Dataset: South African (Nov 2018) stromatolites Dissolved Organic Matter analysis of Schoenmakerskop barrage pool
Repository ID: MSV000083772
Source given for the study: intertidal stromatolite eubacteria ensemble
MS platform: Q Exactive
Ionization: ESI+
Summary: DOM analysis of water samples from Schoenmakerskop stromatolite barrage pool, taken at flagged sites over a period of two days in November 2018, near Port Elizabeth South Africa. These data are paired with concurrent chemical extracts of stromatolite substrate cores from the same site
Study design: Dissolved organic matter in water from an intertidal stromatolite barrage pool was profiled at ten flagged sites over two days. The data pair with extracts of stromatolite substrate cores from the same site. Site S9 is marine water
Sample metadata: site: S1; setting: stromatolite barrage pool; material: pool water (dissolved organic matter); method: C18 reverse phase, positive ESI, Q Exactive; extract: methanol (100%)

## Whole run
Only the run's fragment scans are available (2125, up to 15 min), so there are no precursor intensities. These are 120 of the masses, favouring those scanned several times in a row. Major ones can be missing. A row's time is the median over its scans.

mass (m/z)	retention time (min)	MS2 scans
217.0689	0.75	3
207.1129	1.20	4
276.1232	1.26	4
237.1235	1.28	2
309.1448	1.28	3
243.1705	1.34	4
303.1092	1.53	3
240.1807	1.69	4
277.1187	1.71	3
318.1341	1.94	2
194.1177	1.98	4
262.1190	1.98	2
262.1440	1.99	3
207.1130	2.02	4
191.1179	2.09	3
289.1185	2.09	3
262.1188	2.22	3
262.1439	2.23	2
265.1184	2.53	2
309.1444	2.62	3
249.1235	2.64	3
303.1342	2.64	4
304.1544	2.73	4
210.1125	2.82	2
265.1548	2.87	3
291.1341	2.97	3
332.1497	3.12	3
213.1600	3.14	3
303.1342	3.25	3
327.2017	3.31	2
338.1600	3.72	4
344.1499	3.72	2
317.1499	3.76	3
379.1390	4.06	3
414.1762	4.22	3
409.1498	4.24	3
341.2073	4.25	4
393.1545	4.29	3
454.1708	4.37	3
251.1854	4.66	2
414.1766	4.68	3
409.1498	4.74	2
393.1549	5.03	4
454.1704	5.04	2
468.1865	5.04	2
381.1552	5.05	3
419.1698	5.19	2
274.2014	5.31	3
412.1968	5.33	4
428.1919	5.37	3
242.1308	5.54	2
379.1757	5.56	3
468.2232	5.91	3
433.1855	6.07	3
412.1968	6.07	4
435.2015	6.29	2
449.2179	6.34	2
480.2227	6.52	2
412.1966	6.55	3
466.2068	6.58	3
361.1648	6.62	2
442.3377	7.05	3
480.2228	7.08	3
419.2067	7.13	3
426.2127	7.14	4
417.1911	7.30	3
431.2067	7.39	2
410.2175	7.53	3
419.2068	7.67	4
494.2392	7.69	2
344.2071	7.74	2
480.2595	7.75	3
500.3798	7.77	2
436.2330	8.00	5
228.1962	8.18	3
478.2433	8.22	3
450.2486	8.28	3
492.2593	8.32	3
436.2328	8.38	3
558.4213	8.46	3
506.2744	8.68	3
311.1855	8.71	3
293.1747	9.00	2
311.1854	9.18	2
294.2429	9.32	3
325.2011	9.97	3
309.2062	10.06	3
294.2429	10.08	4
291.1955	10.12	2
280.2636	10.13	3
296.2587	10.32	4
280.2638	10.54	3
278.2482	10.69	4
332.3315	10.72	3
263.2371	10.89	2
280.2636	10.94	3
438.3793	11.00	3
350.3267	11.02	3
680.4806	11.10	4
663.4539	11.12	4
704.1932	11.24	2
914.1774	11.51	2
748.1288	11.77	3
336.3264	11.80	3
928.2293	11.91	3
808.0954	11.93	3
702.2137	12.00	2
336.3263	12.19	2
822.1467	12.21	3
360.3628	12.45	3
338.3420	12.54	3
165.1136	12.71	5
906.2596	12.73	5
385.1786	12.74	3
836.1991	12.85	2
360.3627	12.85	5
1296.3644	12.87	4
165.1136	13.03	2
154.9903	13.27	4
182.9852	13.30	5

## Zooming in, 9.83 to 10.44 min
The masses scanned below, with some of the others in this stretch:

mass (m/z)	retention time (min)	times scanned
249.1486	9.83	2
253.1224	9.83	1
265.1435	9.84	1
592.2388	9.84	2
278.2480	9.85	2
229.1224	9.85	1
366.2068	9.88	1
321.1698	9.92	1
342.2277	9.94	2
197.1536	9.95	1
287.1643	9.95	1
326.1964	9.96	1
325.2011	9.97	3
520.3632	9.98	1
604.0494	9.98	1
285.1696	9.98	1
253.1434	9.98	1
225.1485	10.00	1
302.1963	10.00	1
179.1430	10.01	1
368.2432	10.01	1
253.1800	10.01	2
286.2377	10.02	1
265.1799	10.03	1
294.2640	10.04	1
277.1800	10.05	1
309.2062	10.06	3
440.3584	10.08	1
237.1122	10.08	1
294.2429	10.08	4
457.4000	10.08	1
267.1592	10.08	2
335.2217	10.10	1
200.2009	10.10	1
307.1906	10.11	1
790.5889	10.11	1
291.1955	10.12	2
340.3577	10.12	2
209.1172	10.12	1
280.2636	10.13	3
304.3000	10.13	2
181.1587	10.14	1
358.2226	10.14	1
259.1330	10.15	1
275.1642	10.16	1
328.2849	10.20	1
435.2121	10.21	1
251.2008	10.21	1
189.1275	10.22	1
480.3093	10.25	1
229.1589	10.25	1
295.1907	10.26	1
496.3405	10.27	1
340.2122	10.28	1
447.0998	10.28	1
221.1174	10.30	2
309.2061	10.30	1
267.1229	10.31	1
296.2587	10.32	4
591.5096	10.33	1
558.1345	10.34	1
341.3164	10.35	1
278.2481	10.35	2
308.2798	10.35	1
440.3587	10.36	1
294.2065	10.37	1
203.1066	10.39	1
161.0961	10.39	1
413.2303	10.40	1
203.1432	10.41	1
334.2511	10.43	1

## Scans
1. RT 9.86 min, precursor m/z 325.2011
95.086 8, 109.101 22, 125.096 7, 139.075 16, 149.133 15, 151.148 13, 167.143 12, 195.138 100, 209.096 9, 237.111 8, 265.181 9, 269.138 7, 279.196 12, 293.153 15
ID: Composition C18H29O5+; not identified further.
Peaks: 279.196 = C17H27O3+; 269.138 = C14H21O5+; 237.111 = C13H17O4+; 209.096 = C15H13O+; 195.138 = C12H19O2+; 167.143 = C11H19O+; 151.148 = C11H19+; 149.133 = C11H17+; 139.075 = C8H11O2+; 125.096 = C8H13O+; 109.101 = C8H13+; 95.086 = C7H11+

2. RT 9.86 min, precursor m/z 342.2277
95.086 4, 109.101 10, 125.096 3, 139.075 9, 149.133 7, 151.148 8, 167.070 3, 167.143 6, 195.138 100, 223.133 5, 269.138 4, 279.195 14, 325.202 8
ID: Composition C18H32NO5+; not identified further.
Peaks: 325.202 = C18H29O5+; 279.195 = C17H27O3+; 223.133 = C13H19O3+; 195.138 = C12H19O2+; 167.143 = C11H19O+; 151.148 = C11H19+; 149.133 = C11H17+; 139.075 = C8H11O2+; 109.101 = C8H13+

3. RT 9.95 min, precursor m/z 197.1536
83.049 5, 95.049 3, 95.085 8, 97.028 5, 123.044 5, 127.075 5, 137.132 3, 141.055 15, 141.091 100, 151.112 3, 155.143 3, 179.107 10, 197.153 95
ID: Likely formula C12H20O2 ([M+H]+, ion C12H21O2+).
Peaks: 197.153 = precursor; 141.091 = C8H13O2+; 127.075 = C7H11O2+; 97.028 = C5H5O2+; 95.085 = C7H11+; 83.049 = C5H7O+

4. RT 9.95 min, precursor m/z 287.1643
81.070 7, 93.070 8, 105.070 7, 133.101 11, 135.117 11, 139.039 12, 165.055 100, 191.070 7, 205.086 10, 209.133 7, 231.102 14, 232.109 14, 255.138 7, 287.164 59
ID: Composition C18H23O3+; not identified further.
Peaks: 287.164 = precursor; 255.138 = C17H19O2+; 232.109 = C14H16O3+•; 231.102 = C14H15O3+; 209.133 = C16H17+; 205.086 = C12H13O3+; 191.070 = C11H11O3+; 165.055 = C9H9O3+; 139.039 = C7H7O3+; 135.117 = C10H15+; 133.101 = C10H13+; 105.070 = C8H9+; 93.070 = C7H9+; 81.070 = C6H9+

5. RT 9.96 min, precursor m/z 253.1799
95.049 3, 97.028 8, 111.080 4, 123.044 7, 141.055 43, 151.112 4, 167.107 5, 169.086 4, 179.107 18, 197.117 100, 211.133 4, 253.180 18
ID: Likely formula C15H24O3 ([M+H]+, ion C15H25O3+).
Peaks: 253.180 = precursor; 197.117 = C11H17O3+; 179.107 = C11H15O2+; 167.107 = C10H15O2+; 141.055 = C7H9O3+; 123.044 = C7H7O2+; 111.080 = C7H11O+; 97.028 = C5H5O2+

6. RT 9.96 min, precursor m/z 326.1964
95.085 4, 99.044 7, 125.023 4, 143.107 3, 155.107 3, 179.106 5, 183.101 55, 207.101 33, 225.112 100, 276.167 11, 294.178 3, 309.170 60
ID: Likely formula C17H24O5 ([M+NH4]+, ion C17H28NO5+).
Peaks: 309.170 = C17H25O5+; 225.112 = C12H17O4+; 207.101 = C12H15O3+; 183.101 = C10H15O3+; 179.106 = C11H15O2+; 125.023 = C6H5O3+; 99.044 = C5H7O2+

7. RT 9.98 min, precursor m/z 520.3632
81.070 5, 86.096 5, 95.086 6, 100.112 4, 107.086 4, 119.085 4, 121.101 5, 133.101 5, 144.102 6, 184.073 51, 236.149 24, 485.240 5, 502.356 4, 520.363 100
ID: Fragments are those of a lyso-DGTS or lyso-DGTA betaine lipid. Mass fits LDGTS 20:5, C30H49NO6, as [M+H]+.
Peaks: 520.363 = precursor; 236.149 = C10H22NO5+; 144.102 = C7H14NO2+; 133.101 = C10H13+; 121.101 = C9H13+; 119.085 = C9H11+; 107.086 = C8H11+; 100.112 = C6H14N+; 95.086 = C7H11+; 81.070 = C6H9+

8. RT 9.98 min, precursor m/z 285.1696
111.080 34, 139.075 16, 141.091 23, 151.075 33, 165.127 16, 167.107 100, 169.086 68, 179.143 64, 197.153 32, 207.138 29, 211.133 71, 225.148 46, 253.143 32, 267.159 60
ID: Composition C15H25O5+; not identified further.
Peaks: 267.159 = C15H23O4+; 253.143 = C14H21O4+; 225.148 = C13H21O3+; 211.133 = C12H19O3+; 207.138 = C13H19O2+; 197.153 = C12H21O2+; 179.143 = C12H19O+; 169.086 = C9H13O3+; 167.107 = C10H15O2+; 165.127 = C11H17O+; 151.075 = C9H11O2+; 141.091 = C8H13O2+; 139.075 = C8H11O2+; 111.080 = C7H11O+

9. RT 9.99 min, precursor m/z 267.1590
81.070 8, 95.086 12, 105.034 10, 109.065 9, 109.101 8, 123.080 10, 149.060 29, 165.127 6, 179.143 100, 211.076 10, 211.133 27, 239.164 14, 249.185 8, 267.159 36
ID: Composition C15H23O4+; not identified further.
Peaks: 267.159 = precursor; 239.164 = C14H23O3+; 211.133 = C12H19O3+; 179.143 = C12H19O+; 165.127 = C11H17O+; 149.060 = C9H9O2+; 123.080 = C8H11O+; 109.101 = C8H13+; 109.065 = C7H9O+; 105.034 = C7H5O+; 95.086 = C7H11+; 81.070 = C6H9+

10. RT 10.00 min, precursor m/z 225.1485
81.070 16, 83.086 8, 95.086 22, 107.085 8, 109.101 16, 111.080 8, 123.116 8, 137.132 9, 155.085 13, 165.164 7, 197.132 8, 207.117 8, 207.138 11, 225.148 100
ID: Likely formula C13H20O3 ([M+H]+, ion C13H21O3+).
Peaks: 225.148 = precursor; 207.138 = C13H19O2+; 155.085 = C12H11+; 137.132 = C10H17+; 123.116 = C9H15+; 111.080 = C7H11O+; 109.101 = C8H13+; 107.085 = C8H11+; 95.086 = C7H11+; 83.086 = C6H11+; 81.070 = C6H9+

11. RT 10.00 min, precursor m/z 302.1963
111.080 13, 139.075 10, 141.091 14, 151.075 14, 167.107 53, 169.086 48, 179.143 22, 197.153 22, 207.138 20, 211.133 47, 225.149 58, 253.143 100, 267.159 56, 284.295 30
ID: Composition C15H28NO5+; not identified further.
Peaks: 267.159 = C15H23O4+; 253.143 = C14H21O4+; 225.149 = C13H21O3+; 211.133 = C12H19O3+; 207.138 = C13H19O2+; 197.153 = C12H21O2+; 179.143 = C12H19O+; 169.086 = C9H13O3+; 167.107 = C10H15O2+; 151.075 = C9H11O2+; 141.091 = C8H13O2+; 139.075 = C8H11O2+; 111.080 = C7H11O+

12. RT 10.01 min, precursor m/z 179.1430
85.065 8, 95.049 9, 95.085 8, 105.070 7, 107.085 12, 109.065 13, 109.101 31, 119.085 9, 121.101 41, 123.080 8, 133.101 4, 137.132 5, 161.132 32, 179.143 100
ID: Composition C12H19O+; not identified further.
Peaks: 179.143 = precursor; 161.132 = C12H17+; 137.132 = C10H17+; 133.101 = C10H13+; 123.080 = C8H11O+; 121.101 = C9H13+; 119.085 = C9H11+; 109.101 = C8H13+; 109.065 = C7H9O+; 107.085 = C8H11+; 105.070 = C8H9+; 95.085 = C7H11+; 95.049 = C6H7O+; 85.065 = C5H9O+

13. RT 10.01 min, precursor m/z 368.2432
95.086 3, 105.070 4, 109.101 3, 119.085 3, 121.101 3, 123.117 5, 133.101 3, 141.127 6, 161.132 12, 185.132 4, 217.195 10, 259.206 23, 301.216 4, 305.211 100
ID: Likely formula C20H30O5 ([M+NH4]+, ion C20H34NO5+).
Peaks: 305.211 = C19H29O3+; 259.206 = C18H27O+; 217.195 = C16H25+; 161.132 = C12H17+; 141.127 = C9H17O+; 123.117 = C9H15+

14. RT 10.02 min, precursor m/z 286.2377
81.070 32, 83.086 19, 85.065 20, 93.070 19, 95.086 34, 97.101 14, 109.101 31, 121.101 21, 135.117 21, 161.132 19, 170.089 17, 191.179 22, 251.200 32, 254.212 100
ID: Composition C16H32NO3+; not identified further.
Peaks: 254.212 = C15H28NO2+; 251.200 = C16H27O2+; 191.179 = C14H23+; 135.117 = C10H15+; 121.101 = C9H13+; 109.101 = C8H13+; 97.101 = C7H13+; 95.086 = C7H11+; 93.070 = C7H9+; 85.065 = C5H9O+; 83.086 = C6H11+; 81.070 = C6H9+

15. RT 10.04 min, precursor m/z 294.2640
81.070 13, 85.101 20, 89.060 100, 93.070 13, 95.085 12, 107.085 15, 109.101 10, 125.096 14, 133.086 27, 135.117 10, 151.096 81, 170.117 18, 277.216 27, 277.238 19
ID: [M+NH4]+ of C15H32O4; a weak lead is 2-[2-(2-nonoxyethoxy)ethoxy]ethanol, CCCCCCCCCOCCOCCOCCO or something close to it.
Candidates for C15H32O4 [M+NH4]+, with the chance of each: 2-[2-(2-nonoxyethoxy)ethoxy]ethanol, CCCCCCCCCOCCOCCOCCO 0.22; 2-[2-(2-nonan-2-yloxyethoxy)ethoxy]ethanol, CCCCCCCC(C)OCCOCCOCCO 0.03; none of these 0.75
Peaks: 151.096 = C6H15O4+; 135.117 = C10H15+; 125.096 = C8H13O+; 109.101 = C8H13+; 107.085 = C8H11+; 95.085 = C7H11+; 93.070 = C7H9+; 85.101 = C6H13+; 81.070 = C6H9+

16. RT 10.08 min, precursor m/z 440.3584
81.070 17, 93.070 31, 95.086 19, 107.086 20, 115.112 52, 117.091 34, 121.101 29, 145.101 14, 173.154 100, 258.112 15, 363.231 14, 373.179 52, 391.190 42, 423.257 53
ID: Likely formula C22H46O7 ([M+NH4]+, ion C22H50NO7+). Class: Organooxygen compounds. This scan alone may not settle the call.
Candidates for C22H46O7 [M+NH4]+, with the chance of each: CCCCCCCCCCOCCOCCOCCOCCOCCOCCO 0.37; CC(C)CCCCCCCOCCOCCOCCOCCOCCOCCO 0.05; none of these 0.58
Peaks: 173.154 = C10H21O2+; 145.101 = C11H13+; 121.101 = C9H13+; 117.091 = C6H13O2+; 115.112 = C7H15O+; 107.086 = C8H11+; 95.086 = C7H11+; 93.070 = C7H9+; 81.070 = C6H9+

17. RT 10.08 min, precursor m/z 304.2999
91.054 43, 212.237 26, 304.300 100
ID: Benzododecinium, CCCCCCCCCCCC[N+](C)(C)Cc1ccccc1 or a close isomer (C21H38N, [M]+). Class: Benzene and substituted derivatives.
Peaks: 304.300 = precursor; 212.237 = C14H30N+; 91.054 = C7H7+

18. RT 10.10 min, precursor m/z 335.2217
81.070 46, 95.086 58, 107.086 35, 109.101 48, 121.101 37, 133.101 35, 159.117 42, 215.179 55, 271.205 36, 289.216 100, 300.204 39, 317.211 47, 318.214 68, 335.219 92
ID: Neutral losses: H2O to 317.211, CH2O2 to 289.216, CH2O2 + H2O to 271.205. Low-mass fragments fit 159.117 C12H15+, 133.101 C10H13+, 121.101 C9H13+, 109.101 C8H13+, 107.086 C8H11+, 95.086 C7H11+, 81.070 C6H9+.

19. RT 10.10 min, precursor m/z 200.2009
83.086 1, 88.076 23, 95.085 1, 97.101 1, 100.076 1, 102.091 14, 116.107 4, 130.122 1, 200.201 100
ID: [M+H]+ of C12H25NO; probably Dodecanamide, CCCCCCCCCCCC(N)=O or a near isomer. Class: Fatty Acyls.
Peaks: 200.201 = precursor; 130.122 = C7H16NO+; 116.107 = C6H14NO+; 102.091 = C5H12NO+; 100.076 = C5H10NO+; 88.076 = C4H10NO+; 83.086 = C6H11+

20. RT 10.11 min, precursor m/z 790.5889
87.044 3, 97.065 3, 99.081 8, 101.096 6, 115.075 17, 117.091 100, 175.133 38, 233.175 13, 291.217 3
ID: Likely CC(O)COC(C)COC(C)COC(C)COC(C)COC(C)COC(C)COC(C)COC(C)COC(C)COC(C)COC(C)COC(C)CO (C39H80O14, [M+NH4]+). Class: Organooxygen compounds.
Candidates for C39H80O14 [M+NH4]+, with the chance of each: CC(O)COC(C)COC(C)COC(C)COC(C)COC(C)COC(C)COC(C)COC(C)COC(C)COC(C)COC(C)COC(C)CO 0.76; none of these 0.24
Peaks: 233.175 = C12H25O4+; 175.133 = C9H19O3+; 117.091 = C6H13O2+; 115.075 = C6H11O2+; 101.096 = C6H13O+; 99.081 = C6H11O+

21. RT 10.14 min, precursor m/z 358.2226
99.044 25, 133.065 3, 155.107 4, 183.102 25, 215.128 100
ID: Ion formula probably C18H32NO6+. This scan alone may not settle the call.
Peaks: 215.128 = C11H19O4+; 183.102 = C10H15O3+; 99.044 = C5H7O2+

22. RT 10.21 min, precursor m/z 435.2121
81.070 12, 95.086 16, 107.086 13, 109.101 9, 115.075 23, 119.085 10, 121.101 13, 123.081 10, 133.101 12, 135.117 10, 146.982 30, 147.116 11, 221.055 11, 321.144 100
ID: Low-mass fragments fit 147.116 C11H15+, 135.117 C10H15+, 133.101 C10H13+, 123.081 C8H11O+, 121.101 C9H13+, 119.085 C9H11+, 115.075 C6H11O2+, 109.101 C8H13+, 107.086 C8H11+, 95.086 C7H11+, 81.070 C6H9+. Formula candidates: C18H37NaO8P+ 0.22.

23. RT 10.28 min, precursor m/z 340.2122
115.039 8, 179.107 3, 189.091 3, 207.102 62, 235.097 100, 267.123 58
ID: Ion formula probably C18H30NO5+.
Peaks: 267.123 = C14H19O5+; 207.102 = C12H15O3+; 115.039 = C5H7O3+

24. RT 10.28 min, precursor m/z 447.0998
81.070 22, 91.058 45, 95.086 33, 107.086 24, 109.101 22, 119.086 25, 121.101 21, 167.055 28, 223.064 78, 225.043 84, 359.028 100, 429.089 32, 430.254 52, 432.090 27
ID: Neutral losses: H2O to 429.089. Low-mass fragments fit 121.101 C9H13+, 119.086 C9H11+, 109.101 C8H13+, 107.086 C8H11+, 95.086 C7H11+, 81.070 C6H9+.

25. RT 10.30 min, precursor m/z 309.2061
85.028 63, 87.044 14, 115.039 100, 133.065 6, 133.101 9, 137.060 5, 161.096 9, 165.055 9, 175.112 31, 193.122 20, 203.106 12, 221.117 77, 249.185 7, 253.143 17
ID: Likely formula C18H28O4 ([M+H]+, ion C18H29O4+).
Peaks: 253.143 = C14H21O4+; 249.185 = C16H25O2+; 221.117 = C13H17O3+; 193.122 = C12H17O2+; 175.112 = C12H15O+; 165.055 = C9H9O3+; 161.096 = C11H13O+; 137.060 = C8H9O2+; 133.101 = C10H13+; 133.065 = C9H9O+; 115.039 = C5H7O3+; 87.044 = C4H7O2+; 85.028 = C4H5O2+

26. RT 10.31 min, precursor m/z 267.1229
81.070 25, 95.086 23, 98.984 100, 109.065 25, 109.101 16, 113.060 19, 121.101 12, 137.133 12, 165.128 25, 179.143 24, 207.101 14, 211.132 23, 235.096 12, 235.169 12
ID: Ion formula probably C14H19O5+.
Peaks: 235.096 = C13H15O4+; 211.132 = C12H19O3+; 207.101 = C12H15O3+; 179.143 = C12H19O+; 165.128 = C11H17O+; 137.133 = C10H17+; 121.101 = C9H13+; 113.060 = C6H9O2+; 109.101 = C8H13+; 109.065 = C7H9O+; 95.086 = C7H11+; 81.070 = C6H9+

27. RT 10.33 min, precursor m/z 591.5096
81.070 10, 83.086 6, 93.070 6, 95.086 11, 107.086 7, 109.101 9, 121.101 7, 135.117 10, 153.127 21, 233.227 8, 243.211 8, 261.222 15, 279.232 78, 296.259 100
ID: Ion formula probably C36H67N2O4+.
Peaks: 296.259 = C18H34NO2+; 279.232 = C18H31O2+; 261.222 = C18H29O+; 243.211 = C18H27+; 233.227 = C17H29+; 153.127 = C10H17O+; 135.117 = C10H15+; 121.101 = C9H13+; 109.101 = C8H13+; 107.086 = C8H11+; 95.086 = C7H11+; 93.070 = C7H9+; 83.086 = C6H11+; 81.070 = C6H9+

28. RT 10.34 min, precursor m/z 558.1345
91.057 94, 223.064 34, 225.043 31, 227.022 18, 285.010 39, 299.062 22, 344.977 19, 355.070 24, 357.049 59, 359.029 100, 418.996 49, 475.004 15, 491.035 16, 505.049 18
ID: Reads as siloxane background ion.

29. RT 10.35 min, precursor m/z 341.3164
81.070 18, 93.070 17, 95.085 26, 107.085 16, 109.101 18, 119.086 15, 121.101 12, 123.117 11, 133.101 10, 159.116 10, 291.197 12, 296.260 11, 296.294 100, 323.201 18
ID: Neutral losses: CH3NO to 296.294. Formula candidates: C20H41N2O2+ 0.61. If right, neutral C20H40N2O2, [M+H]+. Assuming C20H41N2O2+: peaks explained: 296.294 C19H38NO+, 159.116 C12H15+, 133.101 C10H13+, 123.117 C9H15+, 121.101 C9H13+, 119.086 C9H11+, 109.101 C8H13+, 107.085 C8H11+, 95.085 C7H11+, 93.070 C7H9+, 81.070 C6H9+.

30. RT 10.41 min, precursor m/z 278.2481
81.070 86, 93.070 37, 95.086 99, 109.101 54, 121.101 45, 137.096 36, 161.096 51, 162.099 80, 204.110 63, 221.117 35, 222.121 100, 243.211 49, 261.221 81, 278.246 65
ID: Composition C18H32NO+; not identified further.
Peaks: 278.246 = precursor; 261.221 = C18H29O+; 243.211 = C18H27+; 137.096 = C9H13O+; 121.101 = C9H13+; 109.101 = C8H13+; 95.086 = C7H11+; 93.070 = C7H9+; 81.070 = C6H9+

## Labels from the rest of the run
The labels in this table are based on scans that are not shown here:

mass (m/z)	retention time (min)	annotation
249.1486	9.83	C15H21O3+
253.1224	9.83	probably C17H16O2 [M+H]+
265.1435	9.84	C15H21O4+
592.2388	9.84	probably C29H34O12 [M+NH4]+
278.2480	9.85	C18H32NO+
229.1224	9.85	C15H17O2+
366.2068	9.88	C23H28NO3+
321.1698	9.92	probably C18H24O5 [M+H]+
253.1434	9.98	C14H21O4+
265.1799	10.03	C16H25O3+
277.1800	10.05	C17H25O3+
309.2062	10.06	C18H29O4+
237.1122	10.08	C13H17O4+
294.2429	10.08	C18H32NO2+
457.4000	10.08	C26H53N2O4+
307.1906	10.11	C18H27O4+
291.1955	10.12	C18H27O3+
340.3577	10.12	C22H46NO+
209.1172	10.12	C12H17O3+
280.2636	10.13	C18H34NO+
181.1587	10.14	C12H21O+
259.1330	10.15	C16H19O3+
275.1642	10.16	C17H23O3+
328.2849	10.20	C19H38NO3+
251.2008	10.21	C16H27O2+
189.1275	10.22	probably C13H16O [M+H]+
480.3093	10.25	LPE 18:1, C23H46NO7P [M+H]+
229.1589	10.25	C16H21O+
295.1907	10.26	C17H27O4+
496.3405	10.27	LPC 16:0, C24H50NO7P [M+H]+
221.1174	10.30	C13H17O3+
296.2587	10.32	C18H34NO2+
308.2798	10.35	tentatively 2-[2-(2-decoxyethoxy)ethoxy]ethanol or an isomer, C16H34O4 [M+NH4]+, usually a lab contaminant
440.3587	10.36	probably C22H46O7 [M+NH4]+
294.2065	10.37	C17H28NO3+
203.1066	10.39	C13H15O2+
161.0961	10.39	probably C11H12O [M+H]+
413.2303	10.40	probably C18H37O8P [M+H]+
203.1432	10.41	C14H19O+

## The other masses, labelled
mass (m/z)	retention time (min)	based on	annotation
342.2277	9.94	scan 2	C18H32NO5+
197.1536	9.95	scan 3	probably C12H20O2 [M+H]+
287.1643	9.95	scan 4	C18H23O3+
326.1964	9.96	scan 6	probably C17H24O5 [M+NH4]+
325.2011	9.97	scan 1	C18H29O5+
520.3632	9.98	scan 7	LDGTS 20:5, C30H49NO6 [M+H]+
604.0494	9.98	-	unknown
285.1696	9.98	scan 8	C15H25O5+
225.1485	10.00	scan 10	probably C13H20O3 [M+H]+
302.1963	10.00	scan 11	C15H28NO5+
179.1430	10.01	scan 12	C12H19O+
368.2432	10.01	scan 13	probably C20H30O5 [M+NH4]+
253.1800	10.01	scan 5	probably C15H24O3 [M+H]+
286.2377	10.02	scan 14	C16H32NO3+
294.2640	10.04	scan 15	tentatively 2-[2-(2-nonoxyethoxy)ethoxy]ethanol or an isomer, C15H32O4 [M+NH4]+, usually a lab contaminant
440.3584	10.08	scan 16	probably C22H46O7 [M+NH4]+
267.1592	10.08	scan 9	C15H23O4+
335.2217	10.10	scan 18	unknown
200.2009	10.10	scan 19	likely Dodecanamide or an isomer, C12H25NO [M+H]+, usually a lab contaminant
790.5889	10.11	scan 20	likely CC(O)COC(C)COC(C)COC(C)COC(C)COC(C)COC(C)COC(C)COC(C)COC(C)COC(C)COC(C)COC(C)CO, C39H80O14 [M+NH4]+, usually a lab contaminant
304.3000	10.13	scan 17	Benzododecinium or an isomer, C21H38N [M]+, usually a lab contaminant
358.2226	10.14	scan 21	tentatively C18H32NO6+
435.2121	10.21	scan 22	unknown
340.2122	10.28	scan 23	tentatively C18H30NO5+
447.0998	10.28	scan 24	unknown
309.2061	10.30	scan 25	probably C18H28O4 [M+H]+
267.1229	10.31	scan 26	tentatively C14H19O5+
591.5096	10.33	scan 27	tentatively C36H67N2O4+
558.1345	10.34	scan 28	probably a siloxane background ion
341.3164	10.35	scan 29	unknown
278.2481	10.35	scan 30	C18H32NO+
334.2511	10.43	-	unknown